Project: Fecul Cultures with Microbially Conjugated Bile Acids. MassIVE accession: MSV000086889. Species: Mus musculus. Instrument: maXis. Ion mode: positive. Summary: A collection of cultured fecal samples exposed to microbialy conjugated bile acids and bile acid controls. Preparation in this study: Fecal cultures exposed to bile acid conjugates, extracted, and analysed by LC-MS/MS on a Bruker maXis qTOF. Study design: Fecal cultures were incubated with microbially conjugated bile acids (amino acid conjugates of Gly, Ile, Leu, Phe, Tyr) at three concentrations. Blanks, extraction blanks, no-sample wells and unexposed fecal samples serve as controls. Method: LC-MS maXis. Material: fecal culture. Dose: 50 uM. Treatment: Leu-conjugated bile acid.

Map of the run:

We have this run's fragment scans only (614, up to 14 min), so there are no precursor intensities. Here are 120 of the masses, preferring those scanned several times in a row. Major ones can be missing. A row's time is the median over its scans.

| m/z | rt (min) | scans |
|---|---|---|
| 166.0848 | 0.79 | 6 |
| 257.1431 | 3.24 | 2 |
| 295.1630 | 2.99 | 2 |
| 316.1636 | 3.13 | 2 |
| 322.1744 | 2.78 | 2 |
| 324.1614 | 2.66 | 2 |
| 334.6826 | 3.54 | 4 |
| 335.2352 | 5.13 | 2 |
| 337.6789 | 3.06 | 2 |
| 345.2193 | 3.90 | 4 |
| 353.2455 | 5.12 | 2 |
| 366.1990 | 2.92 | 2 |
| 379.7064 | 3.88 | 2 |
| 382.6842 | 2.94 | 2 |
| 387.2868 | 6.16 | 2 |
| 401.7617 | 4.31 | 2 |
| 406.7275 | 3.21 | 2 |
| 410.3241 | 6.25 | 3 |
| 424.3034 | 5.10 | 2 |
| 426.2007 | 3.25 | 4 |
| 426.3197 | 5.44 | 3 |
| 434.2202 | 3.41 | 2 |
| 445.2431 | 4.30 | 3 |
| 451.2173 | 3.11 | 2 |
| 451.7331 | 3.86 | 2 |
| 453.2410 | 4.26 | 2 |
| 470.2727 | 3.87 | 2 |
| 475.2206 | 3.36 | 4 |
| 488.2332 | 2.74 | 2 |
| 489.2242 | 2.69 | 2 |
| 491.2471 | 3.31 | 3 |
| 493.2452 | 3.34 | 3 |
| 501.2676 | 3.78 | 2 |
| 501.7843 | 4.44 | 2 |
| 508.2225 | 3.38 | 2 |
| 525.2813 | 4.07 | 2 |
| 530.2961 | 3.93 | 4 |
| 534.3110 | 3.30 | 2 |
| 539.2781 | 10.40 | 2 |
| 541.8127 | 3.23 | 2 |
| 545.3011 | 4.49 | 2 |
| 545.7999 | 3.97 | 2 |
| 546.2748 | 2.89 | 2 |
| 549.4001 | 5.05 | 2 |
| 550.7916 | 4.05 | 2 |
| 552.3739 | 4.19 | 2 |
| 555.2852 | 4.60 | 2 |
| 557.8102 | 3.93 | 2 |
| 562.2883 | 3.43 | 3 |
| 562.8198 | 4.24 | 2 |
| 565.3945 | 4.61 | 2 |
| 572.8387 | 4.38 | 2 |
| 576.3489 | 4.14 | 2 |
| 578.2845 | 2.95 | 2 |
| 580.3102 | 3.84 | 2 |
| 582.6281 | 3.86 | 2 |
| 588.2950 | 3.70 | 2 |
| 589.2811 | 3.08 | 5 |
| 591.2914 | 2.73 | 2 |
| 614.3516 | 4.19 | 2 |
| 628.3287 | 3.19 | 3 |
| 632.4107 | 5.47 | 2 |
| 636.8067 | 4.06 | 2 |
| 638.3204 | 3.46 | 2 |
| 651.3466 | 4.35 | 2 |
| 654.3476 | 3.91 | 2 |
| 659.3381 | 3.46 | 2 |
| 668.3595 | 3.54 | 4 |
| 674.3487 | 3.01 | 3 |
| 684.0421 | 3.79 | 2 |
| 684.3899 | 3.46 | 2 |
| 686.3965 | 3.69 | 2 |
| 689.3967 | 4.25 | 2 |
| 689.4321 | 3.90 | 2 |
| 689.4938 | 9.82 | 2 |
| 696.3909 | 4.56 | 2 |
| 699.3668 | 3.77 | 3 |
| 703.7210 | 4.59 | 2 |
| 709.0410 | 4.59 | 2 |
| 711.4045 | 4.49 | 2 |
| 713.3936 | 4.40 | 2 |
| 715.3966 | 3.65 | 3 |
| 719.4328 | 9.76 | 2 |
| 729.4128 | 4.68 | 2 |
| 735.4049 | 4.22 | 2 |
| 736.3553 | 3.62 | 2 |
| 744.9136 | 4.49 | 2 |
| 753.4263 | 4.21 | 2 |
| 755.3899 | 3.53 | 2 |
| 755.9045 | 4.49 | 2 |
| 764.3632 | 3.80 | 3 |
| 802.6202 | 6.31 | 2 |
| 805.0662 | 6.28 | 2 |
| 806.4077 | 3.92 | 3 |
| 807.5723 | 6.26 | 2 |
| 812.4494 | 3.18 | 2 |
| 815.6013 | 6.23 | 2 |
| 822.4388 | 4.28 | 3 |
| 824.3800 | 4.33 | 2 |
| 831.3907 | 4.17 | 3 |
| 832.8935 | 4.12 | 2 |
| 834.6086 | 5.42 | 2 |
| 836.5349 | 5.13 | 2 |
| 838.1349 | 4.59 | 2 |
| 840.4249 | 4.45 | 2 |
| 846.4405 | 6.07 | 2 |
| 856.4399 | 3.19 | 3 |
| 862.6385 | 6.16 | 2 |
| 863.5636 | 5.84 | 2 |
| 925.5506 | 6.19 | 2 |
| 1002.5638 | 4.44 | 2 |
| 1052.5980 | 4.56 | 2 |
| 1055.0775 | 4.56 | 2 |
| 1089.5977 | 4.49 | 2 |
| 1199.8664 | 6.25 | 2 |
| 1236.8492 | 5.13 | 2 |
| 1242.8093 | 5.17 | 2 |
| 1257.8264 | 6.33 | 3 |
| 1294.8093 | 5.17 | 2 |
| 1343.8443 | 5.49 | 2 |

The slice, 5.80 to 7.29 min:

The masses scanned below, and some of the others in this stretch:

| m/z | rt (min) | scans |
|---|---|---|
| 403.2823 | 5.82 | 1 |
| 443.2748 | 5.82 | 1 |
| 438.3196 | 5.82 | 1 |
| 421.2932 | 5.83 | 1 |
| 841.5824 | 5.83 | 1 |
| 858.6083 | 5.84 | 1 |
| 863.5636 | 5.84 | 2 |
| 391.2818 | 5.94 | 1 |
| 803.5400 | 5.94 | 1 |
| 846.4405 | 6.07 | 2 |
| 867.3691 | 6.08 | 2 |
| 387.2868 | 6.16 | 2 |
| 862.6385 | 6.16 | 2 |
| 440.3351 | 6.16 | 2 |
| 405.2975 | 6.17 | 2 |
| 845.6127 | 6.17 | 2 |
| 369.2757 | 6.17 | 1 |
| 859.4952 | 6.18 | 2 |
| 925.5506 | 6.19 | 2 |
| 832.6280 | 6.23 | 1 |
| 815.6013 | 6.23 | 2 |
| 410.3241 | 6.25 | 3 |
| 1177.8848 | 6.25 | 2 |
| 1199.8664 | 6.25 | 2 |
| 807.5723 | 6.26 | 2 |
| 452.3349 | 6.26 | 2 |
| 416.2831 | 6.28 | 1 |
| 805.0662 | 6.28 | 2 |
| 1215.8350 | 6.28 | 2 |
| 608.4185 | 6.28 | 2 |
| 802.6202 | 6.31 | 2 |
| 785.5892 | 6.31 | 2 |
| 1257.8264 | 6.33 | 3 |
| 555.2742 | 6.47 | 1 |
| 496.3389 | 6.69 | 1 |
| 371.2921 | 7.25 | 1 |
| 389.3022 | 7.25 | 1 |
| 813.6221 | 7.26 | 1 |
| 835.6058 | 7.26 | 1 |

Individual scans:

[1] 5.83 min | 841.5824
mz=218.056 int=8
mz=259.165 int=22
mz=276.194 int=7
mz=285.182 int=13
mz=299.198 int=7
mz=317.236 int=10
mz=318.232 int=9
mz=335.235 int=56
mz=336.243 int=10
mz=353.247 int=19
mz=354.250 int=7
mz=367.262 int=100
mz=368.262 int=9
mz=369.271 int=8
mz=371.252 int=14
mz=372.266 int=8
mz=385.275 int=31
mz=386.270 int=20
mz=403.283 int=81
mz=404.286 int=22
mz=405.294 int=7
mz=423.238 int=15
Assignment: Ion formula probably C50H81O10+. This scan alone may not settle the call.
Peaks: 259.165: C17H23O2+ | 285.182: C19H25O2+ | 299.198: C20H27O2+ | 335.235: C24H31O+ | 369.271: C25H37O2+ | 371.252: C24H35O3+ | 403.283: C25H39O4+ | 405.294: C25H41O4+ | 423.238: C23H35O7+

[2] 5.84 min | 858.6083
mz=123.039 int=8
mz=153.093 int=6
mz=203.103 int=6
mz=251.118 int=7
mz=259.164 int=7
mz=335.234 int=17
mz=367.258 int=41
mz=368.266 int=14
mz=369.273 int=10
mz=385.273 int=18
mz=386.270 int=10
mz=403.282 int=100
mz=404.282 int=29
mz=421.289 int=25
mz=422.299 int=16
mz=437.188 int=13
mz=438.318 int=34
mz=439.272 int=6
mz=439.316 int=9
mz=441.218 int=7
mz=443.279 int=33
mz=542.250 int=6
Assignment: Ion formula probably C50H84NO10+. This ion alone may not settle the call.
Peaks: 203.103: C13H15O2+ | 259.164: C17H23O2+ | 335.234: C24H31O+ | 367.258: C25H35O2+ | 369.273: C25H37O2+ | 403.282: C25H39O4+ | 422.299: C28H40NO2+ | 438.318: C25H44NO5+ | 439.316: C29H43O3+

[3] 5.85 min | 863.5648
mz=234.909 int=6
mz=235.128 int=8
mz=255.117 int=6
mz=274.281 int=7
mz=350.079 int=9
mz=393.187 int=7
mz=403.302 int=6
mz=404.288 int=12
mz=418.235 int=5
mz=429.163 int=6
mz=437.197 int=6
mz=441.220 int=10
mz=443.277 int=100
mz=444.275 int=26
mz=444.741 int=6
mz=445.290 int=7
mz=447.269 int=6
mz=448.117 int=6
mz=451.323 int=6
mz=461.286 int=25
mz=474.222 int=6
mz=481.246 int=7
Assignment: The ion is C50H80NaO10+. This scan alone may not settle the call.
Peaks: 235.128: C12H20NaO3+ | 403.302: C22H43O6+ | 451.323: C23H47O8+ | 481.246: C27H38NaO6+

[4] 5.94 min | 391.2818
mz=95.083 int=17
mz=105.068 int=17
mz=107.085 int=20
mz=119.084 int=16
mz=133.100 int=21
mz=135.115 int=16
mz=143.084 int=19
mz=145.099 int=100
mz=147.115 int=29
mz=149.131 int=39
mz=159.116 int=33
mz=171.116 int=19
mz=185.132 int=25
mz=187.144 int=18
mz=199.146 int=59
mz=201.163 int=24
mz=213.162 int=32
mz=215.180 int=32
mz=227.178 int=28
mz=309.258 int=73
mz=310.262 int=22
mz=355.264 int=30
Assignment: [M+H]+ of C24H38O4. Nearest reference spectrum 12-Ketolithocholic acid, C1CC2CC(O)CCC2(C)C2CC(=O)C3(C)C(C(C)CCC(=O)O)CCC3C12; the fit is partial, so an isomer is as likely.
Peaks: 143.084: C11H11+ | 145.099: C11H13+ | 147.115: C11H15+ | 149.131: C11H17+ | 159.116: C12H15+ | 171.116: C13H15+ | 185.132: C14H17+ | 187.144: C14H19+ | 199.146: C15H19+ (loss of C9H20O4) | 201.163: C15H21+ (loss of C9H18O4) | 213.162: C16H21+ (loss of C8H18O4) | 227.178: C17H23+ (loss of C7H16O4) | 309.258: C23H33+ | 355.264: C24H35O2+ (loss of 2 H2O)

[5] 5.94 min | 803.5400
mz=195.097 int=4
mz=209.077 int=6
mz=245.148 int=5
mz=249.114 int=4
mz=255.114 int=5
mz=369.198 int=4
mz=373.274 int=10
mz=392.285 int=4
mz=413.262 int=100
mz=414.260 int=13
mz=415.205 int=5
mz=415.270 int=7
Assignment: Elutes with scan 4, and together they fit one molecule, C24H38O4, as [M+H]+ there and [2M+Na]+ here. The ion is then C48H76NaO8+.
Peaks: 195.097: C9H16NaO3+ | 369.198: C21H30NaO4+ | 373.274: C24H37O3+ | 415.270: C22H39O7+

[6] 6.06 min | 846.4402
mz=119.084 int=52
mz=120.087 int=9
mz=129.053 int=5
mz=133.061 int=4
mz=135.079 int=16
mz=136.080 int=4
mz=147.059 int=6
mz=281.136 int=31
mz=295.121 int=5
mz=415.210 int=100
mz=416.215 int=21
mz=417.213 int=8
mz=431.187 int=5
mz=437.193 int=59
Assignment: Ion formula probably C48H64NO12+. This ion alone may not settle the call.
Peaks: 119.084: C9H11+ | 129.053: C6H9O3+ | 135.079: C9H11O+ | 281.136: C15H21O5+ | 431.187: C20H31O10+

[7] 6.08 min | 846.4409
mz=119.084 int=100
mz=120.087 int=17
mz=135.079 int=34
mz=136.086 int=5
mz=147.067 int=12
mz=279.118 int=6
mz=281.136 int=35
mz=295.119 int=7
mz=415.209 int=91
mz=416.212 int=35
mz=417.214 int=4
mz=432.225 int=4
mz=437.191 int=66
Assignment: Ion formula probably C48H64NO12+. This ion alone may not settle the call.
Peaks: 119.084: C9H11+ | 135.079: C9H11O+ | 279.118: C15H19O5+ | 281.136: C15H21O5+ | 437.191: C26H29O6+

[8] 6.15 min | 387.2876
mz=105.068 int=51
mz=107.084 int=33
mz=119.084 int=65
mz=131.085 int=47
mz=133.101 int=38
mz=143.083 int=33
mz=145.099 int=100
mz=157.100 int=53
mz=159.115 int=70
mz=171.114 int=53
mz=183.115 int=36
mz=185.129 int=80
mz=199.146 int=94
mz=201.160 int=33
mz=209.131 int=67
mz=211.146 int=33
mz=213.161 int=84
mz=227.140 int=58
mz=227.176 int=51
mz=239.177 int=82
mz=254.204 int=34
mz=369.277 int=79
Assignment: The ion is C25H39O3+. Possibly formed in the source.
Peaks: 105.068: C8H9+ | 107.084: C8H11+ | 119.084: C9H11+ | 131.085: C10H11+ | 133.101: C10H13+ | 143.083: C11H11+ | 145.099: C11H13+ | 157.100: C12H13+ | 159.115: C12H15+ | 171.114: C13H15+ | 183.115: C14H15+ | 185.129: C14H17+ | 199.146: C15H19+ (loss of C10H20O3) | 201.160: C15H21+ (loss of C10H18O3) | 209.131: C16H17+ | 211.146: C16H19+ (loss of C9H20O3) | 213.161: C16H21+ (loss of C9H18O3) | 227.140: C16H19O+ (loss of C9H20O2) | 227.176: C17H23+ (loss of C8H16O3) | 239.177: C18H23+ (loss of C7H16O3) | 369.277: C25H37O2+ (loss of H2O)

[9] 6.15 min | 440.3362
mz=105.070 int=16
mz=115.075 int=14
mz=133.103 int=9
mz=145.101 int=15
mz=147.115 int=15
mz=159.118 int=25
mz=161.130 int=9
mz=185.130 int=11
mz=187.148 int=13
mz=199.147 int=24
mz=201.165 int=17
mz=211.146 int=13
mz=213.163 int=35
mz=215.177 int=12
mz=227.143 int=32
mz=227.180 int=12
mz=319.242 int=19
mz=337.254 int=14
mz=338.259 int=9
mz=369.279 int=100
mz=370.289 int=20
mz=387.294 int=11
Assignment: The ion is C25H46NO5+.
Peaks: 105.070: C8H9+ | 115.075: C6H11O2+ | 145.101: C11H13+ | 147.115: C11H15+ | 161.130: C12H17+ | 185.130: C14H17+ | 187.148: C14H19+ | 199.147: C15H19+ | 211.146: C16H19+ | 213.163: C16H21+ | 215.177: C16H23+ | 227.143: C16H19O+ | 227.180: C17H23+ | 319.242: C17H35O5+ (loss of C8H11N) | 369.279: C25H37O2+ | 370.289: C21H40NO4+ (loss of C4H6O)

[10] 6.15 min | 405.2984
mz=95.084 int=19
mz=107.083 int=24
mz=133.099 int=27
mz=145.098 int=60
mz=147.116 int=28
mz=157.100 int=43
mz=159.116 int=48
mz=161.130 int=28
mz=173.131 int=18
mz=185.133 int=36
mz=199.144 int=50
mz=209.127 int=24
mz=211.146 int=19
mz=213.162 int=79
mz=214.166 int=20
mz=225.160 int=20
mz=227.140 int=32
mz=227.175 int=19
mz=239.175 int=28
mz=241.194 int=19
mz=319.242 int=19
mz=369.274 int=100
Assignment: The ion is C25H41O4+. This scan alone may not settle the call.
Peaks: 95.084: C7H11+ | 107.083: C8H11+ | 133.099: C10H13+ | 145.098: C11H13+ | 147.116: C11H15+ | 157.100: C12H13+ | 159.116: C12H15+ | 161.130: C12H17+ | 173.131: C13H17+ | 185.133: C14H17+ | 199.144: C15H19+ | 211.146: C16H19+ | 213.162: C16H21+ (loss of C9H20O4) | 227.175: C17H23+ (loss of C8H18O4) | 241.194: C18H25+ (loss of C7H16O4) | 319.242: C24H31+ | 369.274: C25H37O2+ (loss of 2 H2O)

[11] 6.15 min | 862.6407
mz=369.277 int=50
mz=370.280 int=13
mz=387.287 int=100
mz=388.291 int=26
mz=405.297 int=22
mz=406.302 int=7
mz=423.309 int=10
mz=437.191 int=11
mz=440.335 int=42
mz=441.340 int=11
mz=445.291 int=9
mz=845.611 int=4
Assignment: Likely Cholic Acid, Methyl Ester, COC(=O)CCC(C)C1CCC2C3C(O)CC4CC(O)CCC4(C)C3CC(O)C12C or a close isomer (C25H42O5, [2M+NH4]+). This ion alone may not settle the call.
Peaks: 369.277: C25H37O2+ | 387.287: C25H39O3+ | 405.297: C25H41O4+ | 440.335: C25H46NO5+ | 445.291: C27H41O5+ | 845.611: C50H85O10+ (loss of NH3)

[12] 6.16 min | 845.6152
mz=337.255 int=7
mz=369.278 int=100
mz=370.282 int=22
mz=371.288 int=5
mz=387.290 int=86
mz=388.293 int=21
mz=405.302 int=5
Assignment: Elutes with scan 11, and the two masses fit one molecule, C25H42O5, as [2M+NH4]+ there and [2M+H]+ here. So this ion is probably C50H85O10+.
Peaks: 337.255: C17H37O6+ | 369.278: C25H37O2+ | 387.290: C25H39O3+

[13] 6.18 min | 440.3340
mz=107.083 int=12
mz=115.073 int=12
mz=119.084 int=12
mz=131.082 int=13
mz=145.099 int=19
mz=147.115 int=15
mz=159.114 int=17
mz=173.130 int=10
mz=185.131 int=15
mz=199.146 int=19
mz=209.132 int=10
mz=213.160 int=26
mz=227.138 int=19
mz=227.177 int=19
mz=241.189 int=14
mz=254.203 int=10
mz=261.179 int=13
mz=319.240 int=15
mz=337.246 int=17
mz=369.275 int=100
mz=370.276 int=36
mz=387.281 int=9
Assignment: Comes out with scan 11, and the two masses fit one molecule, C25H42O5, as [2M+NH4]+ there and [M+NH4]+ here. Likely Cholic Acid, Methyl Ester, COC(=O)CCC(C)C1CCC2C3C(O)CC4CC(O)CCC4(C)C3CC(O)C12C or a close isomer (C25H42O5, [M+NH4]+).
Chance of each structure for C25H42O5 [M+NH4]+: Cholic Acid, Methyl Ester, COC(=O)CCC(C)C1CCC2C3C(O)CC4CC(O)CCC4(C)C3CC(O)C12C 0.09 | COC(=O)CCC(C)C1CC(O)C2C3C(O)CC4CC(O)CCC4(C)C3CCC12C 0.06 | other 0.85
Peaks: 107.083: C8H11+ | 115.073: C6H11O2+ | 119.084: C9H11+ | 145.099: C11H13+ | 147.115: C11H15+ | 159.114: C12H15+ | 173.130: C13H17+ | 185.131: C14H17+ | 199.146: C15H19+ | 209.132: C16H17+ | 213.160: C16H21+ | 227.138: C16H19O+ | 227.177: C17H23+ | 337.246: C24H33O+ | 369.275: C25H37O2+ | 387.281: C25H39O3+ (loss of 2 H2O + NH3)

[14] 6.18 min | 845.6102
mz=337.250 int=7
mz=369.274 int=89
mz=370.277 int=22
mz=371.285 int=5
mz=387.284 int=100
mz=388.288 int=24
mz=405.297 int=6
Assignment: Comes out with scan 11, and the two masses fit one molecule, C25H42O5, as [2M+NH4]+ there and [2M+H]+ here. That would make the ion C50H85O10+.
Peaks: 337.250: C24H33O+ | 369.274: C25H37O2+ | 387.284: C25H39O3+ | 405.297: C25H41O4+

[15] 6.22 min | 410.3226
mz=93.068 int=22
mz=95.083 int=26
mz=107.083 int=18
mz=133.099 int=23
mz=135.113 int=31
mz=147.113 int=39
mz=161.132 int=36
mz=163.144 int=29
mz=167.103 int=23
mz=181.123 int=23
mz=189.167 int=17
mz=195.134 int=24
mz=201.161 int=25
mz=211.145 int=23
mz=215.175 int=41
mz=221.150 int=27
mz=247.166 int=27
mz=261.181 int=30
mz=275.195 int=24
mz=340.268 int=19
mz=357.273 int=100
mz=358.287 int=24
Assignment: The ion is C24H44NO4+.

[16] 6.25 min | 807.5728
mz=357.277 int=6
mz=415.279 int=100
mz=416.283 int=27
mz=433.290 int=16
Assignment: The ion is C48H80NaO8+. Class: Steroids and steroid derivatives.

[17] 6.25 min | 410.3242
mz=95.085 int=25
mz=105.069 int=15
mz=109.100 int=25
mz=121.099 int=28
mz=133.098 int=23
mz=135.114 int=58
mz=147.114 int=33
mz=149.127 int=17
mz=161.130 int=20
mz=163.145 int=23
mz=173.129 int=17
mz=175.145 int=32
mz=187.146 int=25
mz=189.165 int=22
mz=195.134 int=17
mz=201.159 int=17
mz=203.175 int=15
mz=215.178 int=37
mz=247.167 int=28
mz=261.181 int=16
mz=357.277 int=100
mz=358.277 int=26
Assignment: [M+NH4]+ of C24H40O4. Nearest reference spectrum Deoxycholic acid, CC(CCC(=O)O)C1CCC2C3CCC4CC(O)CCC4(C)C3CC(O)C12C; the fit is partial, so an isomer is as likely. The spectrum does not separate it from ChenoDeoxyCholic acid (CC(CCC(=O)O)C1CCC2C3C(O)CC4CC(O)CCC4(C)C3CCC12C).
Peaks: 95.085: C7H11+ | 105.069: C8H9+ | 109.100: C8H13+ | 121.099: C9H13+ | 133.098: C10H13+ | 135.114: C10H15+ | 147.114: C11H15+ | 161.130: C12H17+ | 163.145: C12H19+ | 173.129: C13H17+ | 175.145: C13H19+ | 187.146: C14H19+ | 195.134: C12H19O2+ | 201.159: C15H21+ | 203.175: C15H23+ | 215.178: C16H23+ | 357.277: C24H37O2+ (loss of 2 H2O + NH3)

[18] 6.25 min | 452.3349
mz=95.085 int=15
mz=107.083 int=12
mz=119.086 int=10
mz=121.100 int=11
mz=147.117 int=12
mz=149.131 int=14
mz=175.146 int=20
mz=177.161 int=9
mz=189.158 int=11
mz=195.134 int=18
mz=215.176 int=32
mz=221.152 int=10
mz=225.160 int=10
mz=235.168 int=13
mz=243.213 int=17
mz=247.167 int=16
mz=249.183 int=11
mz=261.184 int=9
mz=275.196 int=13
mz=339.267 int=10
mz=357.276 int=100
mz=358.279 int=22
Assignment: [M+NH4]+ of C26H42O5; a weak lead is CC(=O)OC1CCC2(C)C(CCC3C2CC(O)C2(C)C(C(C)CCC(=O)O)CCC32)C1 or something close to it.
Chance of each structure for C26H42O5 [M+NH4]+: CC(=O)OC1CCC2(C)C(CCC3C2CC(O)C2(C)C(C(C)CCC(=O)O)CCC32)C1 0.30 | CC(=O)OC1CC2C(CCC3CC(O)CCC32C)C2CCC(C(C)CCC(=O)O)C12C 0.13 | CC(=O)OC1CCC2(C)C(C1)CC(O)C1C2CCC2(C)C(C(C)CCC(=O)O)CCC12 0.10 | CC(=O)OC1CC2CC(O)CCC2(C)C2CCC3(C)C(C(C)CCC(=O)O)CCC3C12 0.05 | CC(=O)OC1CCC2(C)C3CCC4(C)C(C(C)CCC(=O)O)CCC4C3CCC2(O)C1 0.05 | other 0.37
Peaks: 95.085: C7H11+ | 107.083: C8H11+ | 119.086: C9H11+ | 121.100: C9H13+ | 147.117: C11H15+ | 149.131: C11H17+ | 175.146: C13H19+ | 177.161: C13H21+ | 195.134: C12H19O2+ | 215.176: C16H23+ | 221.152: C14H21O2+ | 225.160: C17H21+ | 235.168: C15H23O2+ | 247.167: C16H23O2+ | 249.183: C16H25O2+ | 261.184: C17H25O2+ (loss of C9H21NO3) | 275.196: C18H27O2+ (loss of C8H19NO3) | 339.267: C24H35O+ | 357.276: C24H37O2+

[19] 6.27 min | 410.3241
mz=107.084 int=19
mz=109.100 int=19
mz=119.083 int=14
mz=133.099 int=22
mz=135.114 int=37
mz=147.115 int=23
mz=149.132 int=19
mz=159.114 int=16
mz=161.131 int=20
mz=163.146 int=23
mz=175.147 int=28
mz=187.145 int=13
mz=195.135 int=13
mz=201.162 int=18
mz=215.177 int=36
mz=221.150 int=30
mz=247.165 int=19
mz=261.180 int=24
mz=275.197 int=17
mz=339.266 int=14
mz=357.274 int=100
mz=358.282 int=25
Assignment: [M+NH4]+ of C24H40O4: Deoxycholic acid, CC(CCC(=O)O)C1CCC2C3CCC4CC(O)CCC4(C)C3CC(O)C12C, or an isomer much like it.
Chance of each structure for C24H40O4 [M+NH4]+: Deoxycholic acid, CC(CCC(=O)O)C1CCC2C3CCC4CC(O)CCC4(C)C3CC(O)C12C 0.48 | 1beta,3alpha-Dihydroxy-5beta-cholan-24-oic Acid, CC(CCC(=O)O)C1CCC2C3CCC4CC(O)CC(O)C4(C)C3CCC12C 0.06 | CC(CCC(=O)O)C1CCC2C3CCC4CC(O)CCC4(C)C3C(O)CC12C 0.06 | ChenoDeoxyCholic acid, CC(CCC(=O)O)C1CCC2C3C(O)CC4CC(O)CCC4(C)C3CCC12C 0.05 | Hyodeoxycholic acid, CC(CCC(=O)O)C1CCC2C3CC(O)C4CC(O)CCC4(C)C3CCC12C 0.03 | other 0.32
Peaks: 107.084: C8H11+ | 109.100: C8H13+ | 119.083: C9H11+ | 133.099: C10H13+ | 135.114: C10H15+ | 147.115: C11H15+ | 149.132: C11H17+ | 159.114: C12H15+ | 161.131: C12H17+ | 163.146: C12H19+ | 175.147: C13H19+ | 187.145: C14H19+ | 195.135: C12H19O2+ | 201.162: C15H21+ | 215.177: C16H23+ | 221.150: C14H21O2+ (loss of C10H23NO2) | 339.266: C24H35O+ | 357.274: C24H37O2+ (loss of 2 H2O + NH3)

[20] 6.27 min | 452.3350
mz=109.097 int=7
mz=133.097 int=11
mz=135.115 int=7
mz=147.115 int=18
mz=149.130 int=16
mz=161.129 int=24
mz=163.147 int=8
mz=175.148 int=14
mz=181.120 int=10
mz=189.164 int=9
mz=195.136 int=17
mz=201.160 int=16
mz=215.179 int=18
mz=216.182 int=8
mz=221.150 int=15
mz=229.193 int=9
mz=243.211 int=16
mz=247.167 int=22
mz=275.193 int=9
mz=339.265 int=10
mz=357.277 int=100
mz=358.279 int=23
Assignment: C26H46NO5+; most likely C26H42O5 as [M+NH4]+. No structure assigned.
Chance of each structure for C26H42O5 [M+NH4]+: CC(=O)OC1CCC2(C)C(CCC3C2CC(O)C2(C)C(C(C)CCC(=O)O)CCC32)C1 0.16 | CC(=O)OC1CCC2(C)C(C1)CC(O)C1C2CCC2(C)C(C(C)CCC(=O)O)CCC12 0.11 | CC(=O)OC1CC2C(CCC3CC(O)CCC32C)C2CCC(C(C)CCC(=O)O)C12C 0.10 | CC(=O)OC1CC2CC(O)CCC2(C)C2CCC3(C)C(C(C)CCC(=O)O)CCC3C12 0.04 | other 0.59
Peaks: 135.115: C10H15+ | 147.115: C11H15+ | 149.130: C11H17+ | 161.129: C12H17+ | 163.147: C12H19+ | 175.148: C13H19+ | 181.120: C11H17O2+ | 195.136: C12H19O2+ | 201.160: C15H21+ | 215.179: C16H23+ | 221.150: C14H21O2+ | 229.193: C17H25+ | 243.211: C18H27+ | 247.167: C16H23O2+ | 339.265: C24H35O+ | 357.277: C24H37O2+

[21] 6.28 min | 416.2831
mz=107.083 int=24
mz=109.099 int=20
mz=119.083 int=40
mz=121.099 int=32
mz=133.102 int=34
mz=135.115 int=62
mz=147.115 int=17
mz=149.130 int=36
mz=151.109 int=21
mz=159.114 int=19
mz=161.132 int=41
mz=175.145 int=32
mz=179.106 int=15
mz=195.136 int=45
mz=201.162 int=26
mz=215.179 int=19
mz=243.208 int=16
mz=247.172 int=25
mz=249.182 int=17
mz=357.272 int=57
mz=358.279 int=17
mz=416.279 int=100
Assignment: Likely Deoxycholic acid, CC(CCC(=O)O)C1CCC2C3CCC4CC(O)CCC4(C)C3CC(O)C12C or a close isomer (C24H40O4, [M+Na]+). What was isolated is the M+1 isotope of that ion.

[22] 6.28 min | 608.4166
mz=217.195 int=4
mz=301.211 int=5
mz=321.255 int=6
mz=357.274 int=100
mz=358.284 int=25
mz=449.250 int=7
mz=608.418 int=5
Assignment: Candidate ion formulas, none certain: C34H58NO8+, score 0.11.

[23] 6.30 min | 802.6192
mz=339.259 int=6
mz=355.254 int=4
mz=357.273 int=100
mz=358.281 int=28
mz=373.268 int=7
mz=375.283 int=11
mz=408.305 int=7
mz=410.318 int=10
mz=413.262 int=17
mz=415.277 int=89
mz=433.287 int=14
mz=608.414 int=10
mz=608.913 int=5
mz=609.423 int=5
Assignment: Elutes with scan 19, and the two masses fit one molecule, C24H40O4, as [M+NH4]+ there and [2M+NH4]+ here. So this ion is probably C48H84NO8+.
Peaks: 357.273: C24H37O2+ | 373.268: C24H37O3+ | 375.283: C24H39O3+ | 408.305: C24H42NO4+ | 410.318: C24H44NO4+ | 413.262: C26H37O4+ | 415.277: C26H39O4+ | 608.414: C34H58NO8+ (loss of C14H26) | 609.423: C35H61O8+ (loss of C13H23N)

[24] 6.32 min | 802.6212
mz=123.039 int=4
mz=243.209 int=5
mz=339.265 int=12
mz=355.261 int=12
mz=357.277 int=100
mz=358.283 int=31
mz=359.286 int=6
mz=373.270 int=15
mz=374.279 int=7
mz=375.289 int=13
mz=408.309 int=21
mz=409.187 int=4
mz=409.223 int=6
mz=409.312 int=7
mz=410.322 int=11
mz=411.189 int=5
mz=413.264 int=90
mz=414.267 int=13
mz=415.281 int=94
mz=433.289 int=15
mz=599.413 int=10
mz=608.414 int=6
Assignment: Appears at about the same time as scan 19, and the two masses fit one molecule, C24H40O4, as [M+NH4]+ there and [2M+NH4]+ here. That would make the ion C48H84NO8+.
Peaks: 243.209: C18H27+ | 339.265: C24H35O+ | 355.261: C24H35O2+ | 357.277: C24H37O2+ | 373.270: C24H37O3+ | 374.279: C27H36N+ | 408.309: C24H42NO4+ | 410.322: C24H44NO4+ | 413.264: C26H37O4+ | 415.281: C26H39O4+ | 608.414: C34H58NO8+ (loss of C14H26)

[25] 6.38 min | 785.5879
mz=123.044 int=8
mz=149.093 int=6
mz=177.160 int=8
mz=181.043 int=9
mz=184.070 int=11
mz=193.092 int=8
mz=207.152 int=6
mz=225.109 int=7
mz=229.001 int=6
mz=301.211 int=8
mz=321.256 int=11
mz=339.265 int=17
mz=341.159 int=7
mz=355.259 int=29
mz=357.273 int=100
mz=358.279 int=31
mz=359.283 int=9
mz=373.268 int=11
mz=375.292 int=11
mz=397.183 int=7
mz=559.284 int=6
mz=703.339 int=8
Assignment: Appears at about the same time as scan 19, and the two masses fit one molecule, C24H40O4, as [M+NH4]+ there and [2M+H]+ here. So this ion is probably C48H81O8+.
Peaks: 123.044: C7H7O2+ | 149.093: C10H13O+ | 225.109: C12H17O4+ | 301.211: C20H29O2+ | 321.256: C24H33+ | 339.265: C24H35O+ | 341.159: C17H25O7+ | 355.259: C24H35O2+ | 357.273: C24H37O2+ | 373.268: C24H37O3+ | 397.183: C20H29O8+

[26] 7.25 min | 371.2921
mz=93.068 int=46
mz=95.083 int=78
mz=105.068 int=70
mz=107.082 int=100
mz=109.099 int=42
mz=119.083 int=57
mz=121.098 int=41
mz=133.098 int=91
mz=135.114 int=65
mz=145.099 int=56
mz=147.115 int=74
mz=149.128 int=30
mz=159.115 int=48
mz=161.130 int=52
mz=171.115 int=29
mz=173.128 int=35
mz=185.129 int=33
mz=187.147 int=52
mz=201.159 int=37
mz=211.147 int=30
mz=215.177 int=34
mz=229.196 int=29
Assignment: The ion is C25H39O2+.
Peaks: 93.068: C7H9+ | 95.083: C7H11+ | 105.068: C8H9+ | 109.099: C8H13+ | 119.083: C9H11+ | 121.098: C9H13+ | 133.098: C10H13+ | 135.114: C10H15+ | 145.099: C11H13+ | 147.115: C11H15+ | 159.115: C12H15+ | 161.130: C12H17+ | 171.115: C13H15+ | 185.129: C14H17+ (loss of C11H22O2) | 187.147: C14H19+ (loss of C11H20O2) | 211.147: C16H19+ (loss of C9H20O2) | 215.177: C16H23+ (loss of C9H16O2)

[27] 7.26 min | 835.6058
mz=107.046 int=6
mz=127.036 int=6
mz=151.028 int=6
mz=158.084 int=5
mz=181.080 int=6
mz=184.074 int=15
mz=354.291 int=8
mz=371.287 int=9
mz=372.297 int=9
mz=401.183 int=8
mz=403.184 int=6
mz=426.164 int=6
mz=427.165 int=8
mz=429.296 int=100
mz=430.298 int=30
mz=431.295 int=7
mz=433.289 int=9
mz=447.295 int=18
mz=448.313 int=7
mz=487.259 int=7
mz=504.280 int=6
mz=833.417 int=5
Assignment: Ion formula probably C50H84NaO8+. This ion alone may not settle the call.
Peaks: 107.046: C5H8NaO+ | 181.080: C8H14NaO3+

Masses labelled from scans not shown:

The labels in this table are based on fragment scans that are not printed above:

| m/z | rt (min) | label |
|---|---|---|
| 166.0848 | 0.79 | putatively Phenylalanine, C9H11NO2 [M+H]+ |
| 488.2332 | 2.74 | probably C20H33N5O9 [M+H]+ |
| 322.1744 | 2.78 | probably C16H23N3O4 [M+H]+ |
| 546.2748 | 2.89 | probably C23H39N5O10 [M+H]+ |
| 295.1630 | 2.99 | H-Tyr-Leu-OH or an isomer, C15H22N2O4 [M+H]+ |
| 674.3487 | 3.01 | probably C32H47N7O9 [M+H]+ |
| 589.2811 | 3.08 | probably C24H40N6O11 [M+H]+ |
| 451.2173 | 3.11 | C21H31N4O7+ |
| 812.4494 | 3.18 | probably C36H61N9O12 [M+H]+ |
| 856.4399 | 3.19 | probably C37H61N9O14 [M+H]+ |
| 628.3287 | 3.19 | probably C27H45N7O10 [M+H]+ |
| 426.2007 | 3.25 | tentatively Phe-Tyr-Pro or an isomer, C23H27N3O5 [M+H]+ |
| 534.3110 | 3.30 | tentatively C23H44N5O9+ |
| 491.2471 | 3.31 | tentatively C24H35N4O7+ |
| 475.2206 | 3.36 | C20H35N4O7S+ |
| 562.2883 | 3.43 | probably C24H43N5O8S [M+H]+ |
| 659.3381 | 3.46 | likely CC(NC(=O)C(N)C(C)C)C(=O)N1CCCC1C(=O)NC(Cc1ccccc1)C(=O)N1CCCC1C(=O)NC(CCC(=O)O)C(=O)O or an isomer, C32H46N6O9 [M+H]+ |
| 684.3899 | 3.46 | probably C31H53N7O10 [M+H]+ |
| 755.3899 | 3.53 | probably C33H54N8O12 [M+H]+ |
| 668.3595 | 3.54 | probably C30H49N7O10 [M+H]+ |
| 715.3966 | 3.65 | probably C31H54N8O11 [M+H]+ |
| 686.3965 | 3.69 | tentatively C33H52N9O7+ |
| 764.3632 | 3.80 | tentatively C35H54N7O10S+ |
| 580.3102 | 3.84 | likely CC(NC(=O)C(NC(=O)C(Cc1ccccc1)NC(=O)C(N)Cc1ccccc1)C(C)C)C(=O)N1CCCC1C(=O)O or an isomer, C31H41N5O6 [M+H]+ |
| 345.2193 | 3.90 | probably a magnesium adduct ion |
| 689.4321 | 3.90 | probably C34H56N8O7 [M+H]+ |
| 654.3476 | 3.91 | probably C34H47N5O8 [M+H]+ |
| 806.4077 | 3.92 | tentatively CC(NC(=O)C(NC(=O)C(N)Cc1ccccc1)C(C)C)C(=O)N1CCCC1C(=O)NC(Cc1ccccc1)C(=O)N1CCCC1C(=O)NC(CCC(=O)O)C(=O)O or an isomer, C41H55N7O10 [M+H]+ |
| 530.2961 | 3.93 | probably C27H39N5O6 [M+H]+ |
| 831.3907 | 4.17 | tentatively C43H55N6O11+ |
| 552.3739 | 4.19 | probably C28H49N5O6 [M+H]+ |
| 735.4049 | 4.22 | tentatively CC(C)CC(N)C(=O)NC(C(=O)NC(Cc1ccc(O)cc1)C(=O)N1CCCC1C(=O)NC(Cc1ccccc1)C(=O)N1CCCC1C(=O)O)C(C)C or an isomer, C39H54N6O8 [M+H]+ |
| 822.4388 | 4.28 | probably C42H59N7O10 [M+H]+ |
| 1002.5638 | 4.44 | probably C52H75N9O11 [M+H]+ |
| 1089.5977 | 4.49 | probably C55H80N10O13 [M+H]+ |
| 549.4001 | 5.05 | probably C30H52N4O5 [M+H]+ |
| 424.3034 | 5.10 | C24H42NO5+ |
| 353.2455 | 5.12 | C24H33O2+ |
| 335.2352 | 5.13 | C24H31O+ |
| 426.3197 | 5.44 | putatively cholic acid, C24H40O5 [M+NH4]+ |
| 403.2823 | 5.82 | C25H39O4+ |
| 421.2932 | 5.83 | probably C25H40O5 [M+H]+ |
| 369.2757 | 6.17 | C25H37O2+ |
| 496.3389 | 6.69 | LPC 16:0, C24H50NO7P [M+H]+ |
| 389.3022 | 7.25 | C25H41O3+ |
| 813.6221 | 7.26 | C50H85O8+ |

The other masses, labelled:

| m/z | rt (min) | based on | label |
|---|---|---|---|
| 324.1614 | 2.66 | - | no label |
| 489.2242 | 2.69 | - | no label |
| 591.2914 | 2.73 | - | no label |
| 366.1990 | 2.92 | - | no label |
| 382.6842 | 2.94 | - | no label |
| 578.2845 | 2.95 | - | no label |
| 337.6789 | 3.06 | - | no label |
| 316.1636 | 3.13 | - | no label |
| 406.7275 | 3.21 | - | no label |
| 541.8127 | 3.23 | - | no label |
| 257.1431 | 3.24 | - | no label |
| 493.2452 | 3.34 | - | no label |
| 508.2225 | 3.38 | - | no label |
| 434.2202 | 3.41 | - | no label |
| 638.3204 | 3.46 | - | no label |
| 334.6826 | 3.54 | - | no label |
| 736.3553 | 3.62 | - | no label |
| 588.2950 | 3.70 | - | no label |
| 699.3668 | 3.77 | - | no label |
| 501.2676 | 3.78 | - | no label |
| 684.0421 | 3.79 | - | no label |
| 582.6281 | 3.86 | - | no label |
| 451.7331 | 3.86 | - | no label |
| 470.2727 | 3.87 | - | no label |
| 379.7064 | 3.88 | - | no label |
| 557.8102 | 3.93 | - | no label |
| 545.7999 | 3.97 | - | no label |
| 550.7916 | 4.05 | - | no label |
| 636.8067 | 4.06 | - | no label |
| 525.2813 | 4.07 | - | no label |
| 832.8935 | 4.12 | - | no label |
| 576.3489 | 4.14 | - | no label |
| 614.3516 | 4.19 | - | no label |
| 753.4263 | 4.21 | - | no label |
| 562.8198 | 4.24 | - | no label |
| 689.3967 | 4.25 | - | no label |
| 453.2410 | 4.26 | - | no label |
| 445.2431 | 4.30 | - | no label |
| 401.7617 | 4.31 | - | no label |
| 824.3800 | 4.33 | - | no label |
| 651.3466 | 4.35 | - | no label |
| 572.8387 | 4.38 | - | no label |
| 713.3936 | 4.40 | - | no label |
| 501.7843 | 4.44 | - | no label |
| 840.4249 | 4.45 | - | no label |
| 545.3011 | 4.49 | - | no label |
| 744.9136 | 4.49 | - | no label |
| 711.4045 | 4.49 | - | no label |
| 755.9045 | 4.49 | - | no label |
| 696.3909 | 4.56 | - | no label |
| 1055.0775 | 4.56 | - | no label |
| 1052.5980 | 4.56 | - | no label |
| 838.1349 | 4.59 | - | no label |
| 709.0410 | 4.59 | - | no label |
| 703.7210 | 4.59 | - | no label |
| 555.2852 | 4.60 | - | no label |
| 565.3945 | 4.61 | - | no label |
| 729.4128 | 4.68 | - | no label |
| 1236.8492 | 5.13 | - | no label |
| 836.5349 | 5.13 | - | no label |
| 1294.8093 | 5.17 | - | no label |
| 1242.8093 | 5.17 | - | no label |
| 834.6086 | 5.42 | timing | probably [2M+NH4]+ of the molecule that gives 426.3197 (putatively cholic acid) |
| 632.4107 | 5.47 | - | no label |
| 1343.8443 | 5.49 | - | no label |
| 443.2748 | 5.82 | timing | probably [M+Na]+ of the molecule that gives 421.2932 (C25H40O5) |
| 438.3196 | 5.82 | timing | probably [M+NH4]+ of the molecule that gives 421.2932 (C25H40O5) |
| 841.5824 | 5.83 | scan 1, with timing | probably [2M+H]+ of the molecule that gives 421.2932 (C25H40O5) |
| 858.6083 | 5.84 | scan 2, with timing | probably [2M+NH4]+ of the molecule that gives 421.2932 (C25H40O5) |
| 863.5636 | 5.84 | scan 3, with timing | probably [2M+Na]+ of the molecule that gives 421.2932 (C25H40O5) |
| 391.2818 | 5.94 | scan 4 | tentatively 12-Ketolithocholic acid or an isomer, C24H38O4 [M+H]+ |
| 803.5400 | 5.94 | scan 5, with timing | probably [2M+Na]+ of the molecule that gives 391.2818 (tentatively 12-Ketolithocholic acid or an isomer) |
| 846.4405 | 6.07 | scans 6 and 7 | tentatively C48H64NO12+ |
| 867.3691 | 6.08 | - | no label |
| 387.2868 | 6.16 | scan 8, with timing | probably [M+H-2H2O]+ of the molecule that gives 440.3351 (likely Cholic Acid, Methyl Ester or an isomer) |
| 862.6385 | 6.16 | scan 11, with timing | probably [2M+NH4]+ of the molecule that gives 440.3351 (likely Cholic Acid, Methyl Ester or an isomer) |
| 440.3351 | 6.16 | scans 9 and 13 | likely Cholic Acid, Methyl Ester or an isomer, C25H42O5 [M+NH4]+ |
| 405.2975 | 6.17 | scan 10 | probably C25H41O4+ |
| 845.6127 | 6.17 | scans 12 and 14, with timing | probably [2M+H]+ of the molecule that gives 440.3351 (likely Cholic Acid, Methyl Ester or an isomer) |
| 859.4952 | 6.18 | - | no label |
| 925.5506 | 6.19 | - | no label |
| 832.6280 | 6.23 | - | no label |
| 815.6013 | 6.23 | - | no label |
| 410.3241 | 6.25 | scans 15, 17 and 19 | Deoxycholic acid or an isomer, C24H40O4 [M+NH4]+ |
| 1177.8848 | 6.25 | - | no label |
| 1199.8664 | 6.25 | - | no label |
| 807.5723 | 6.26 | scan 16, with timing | probably [2M+Na]+ of the molecule that gives 410.3241 (Deoxycholic acid or an isomer) |
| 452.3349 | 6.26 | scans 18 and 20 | tentatively CC(=O)OC1CCC2(C)C(CCC3C2CC(O)C2(C)C(C(C)CCC(=O)O)CCC32)C1 or an isomer, C26H42O5 [M+NH4]+ |
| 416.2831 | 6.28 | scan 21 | perhaps an isotope peak of C24H40NaO4+ |
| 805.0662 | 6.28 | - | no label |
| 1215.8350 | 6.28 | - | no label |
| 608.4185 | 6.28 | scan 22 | no label |
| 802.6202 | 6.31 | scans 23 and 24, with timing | probably [2M+NH4]+ of the molecule that gives 410.3241 (Deoxycholic acid or an isomer) |
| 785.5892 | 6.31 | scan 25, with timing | probably [2M+H]+ of the molecule that gives 410.3241 (Deoxycholic acid or an isomer) |
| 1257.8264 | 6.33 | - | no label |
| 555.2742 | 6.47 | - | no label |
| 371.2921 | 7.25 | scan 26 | C25H39O2+ |
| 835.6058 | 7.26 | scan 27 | tentatively C50H84NaO8+ |
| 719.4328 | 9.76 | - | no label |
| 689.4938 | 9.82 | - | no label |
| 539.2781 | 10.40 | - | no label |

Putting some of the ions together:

- At 5.44 min, 2 masses probably come from one molecule, putatively cholic acid (C24H40O5): 426.3197 [M+NH4]+ and 834.6086 [2M+NH4]+.
- At 5.83 min, 6 masses probably come from one molecule, C25H40O5: 421.2932 [M+H]+, 443.2748 [M+Na]+, 438.3196 [M+NH4]+, 841.5824 [2M+H]+, 863.5636 [2M+Na]+ and 858.6083 [2M+NH4]+.
- At 5.94 min, 2 masses probably come from one molecule, tentatively 12-Ketolithocholic acid or an isomer (C24H38O4): 391.2818 [M+H]+ and 803.5400 [2M+Na]+.
- At 6.16 min, 4 masses probably come from one molecule, likely Cholic Acid, Methyl Ester or an isomer (C25H42O5): 440.3351 [M+NH4]+, 387.2868 [M+H-2H2O]+, 845.6127 [2M+H]+ and 862.6385 [2M+NH4]+.
- At 6.25 min, 4 masses probably come from one molecule, Deoxycholic acid or an isomer (C24H40O4): 410.3241 [M+NH4]+, 785.5892 [2M+H]+, 807.5723 [2M+Na]+ and 802.6202 [2M+NH4]+.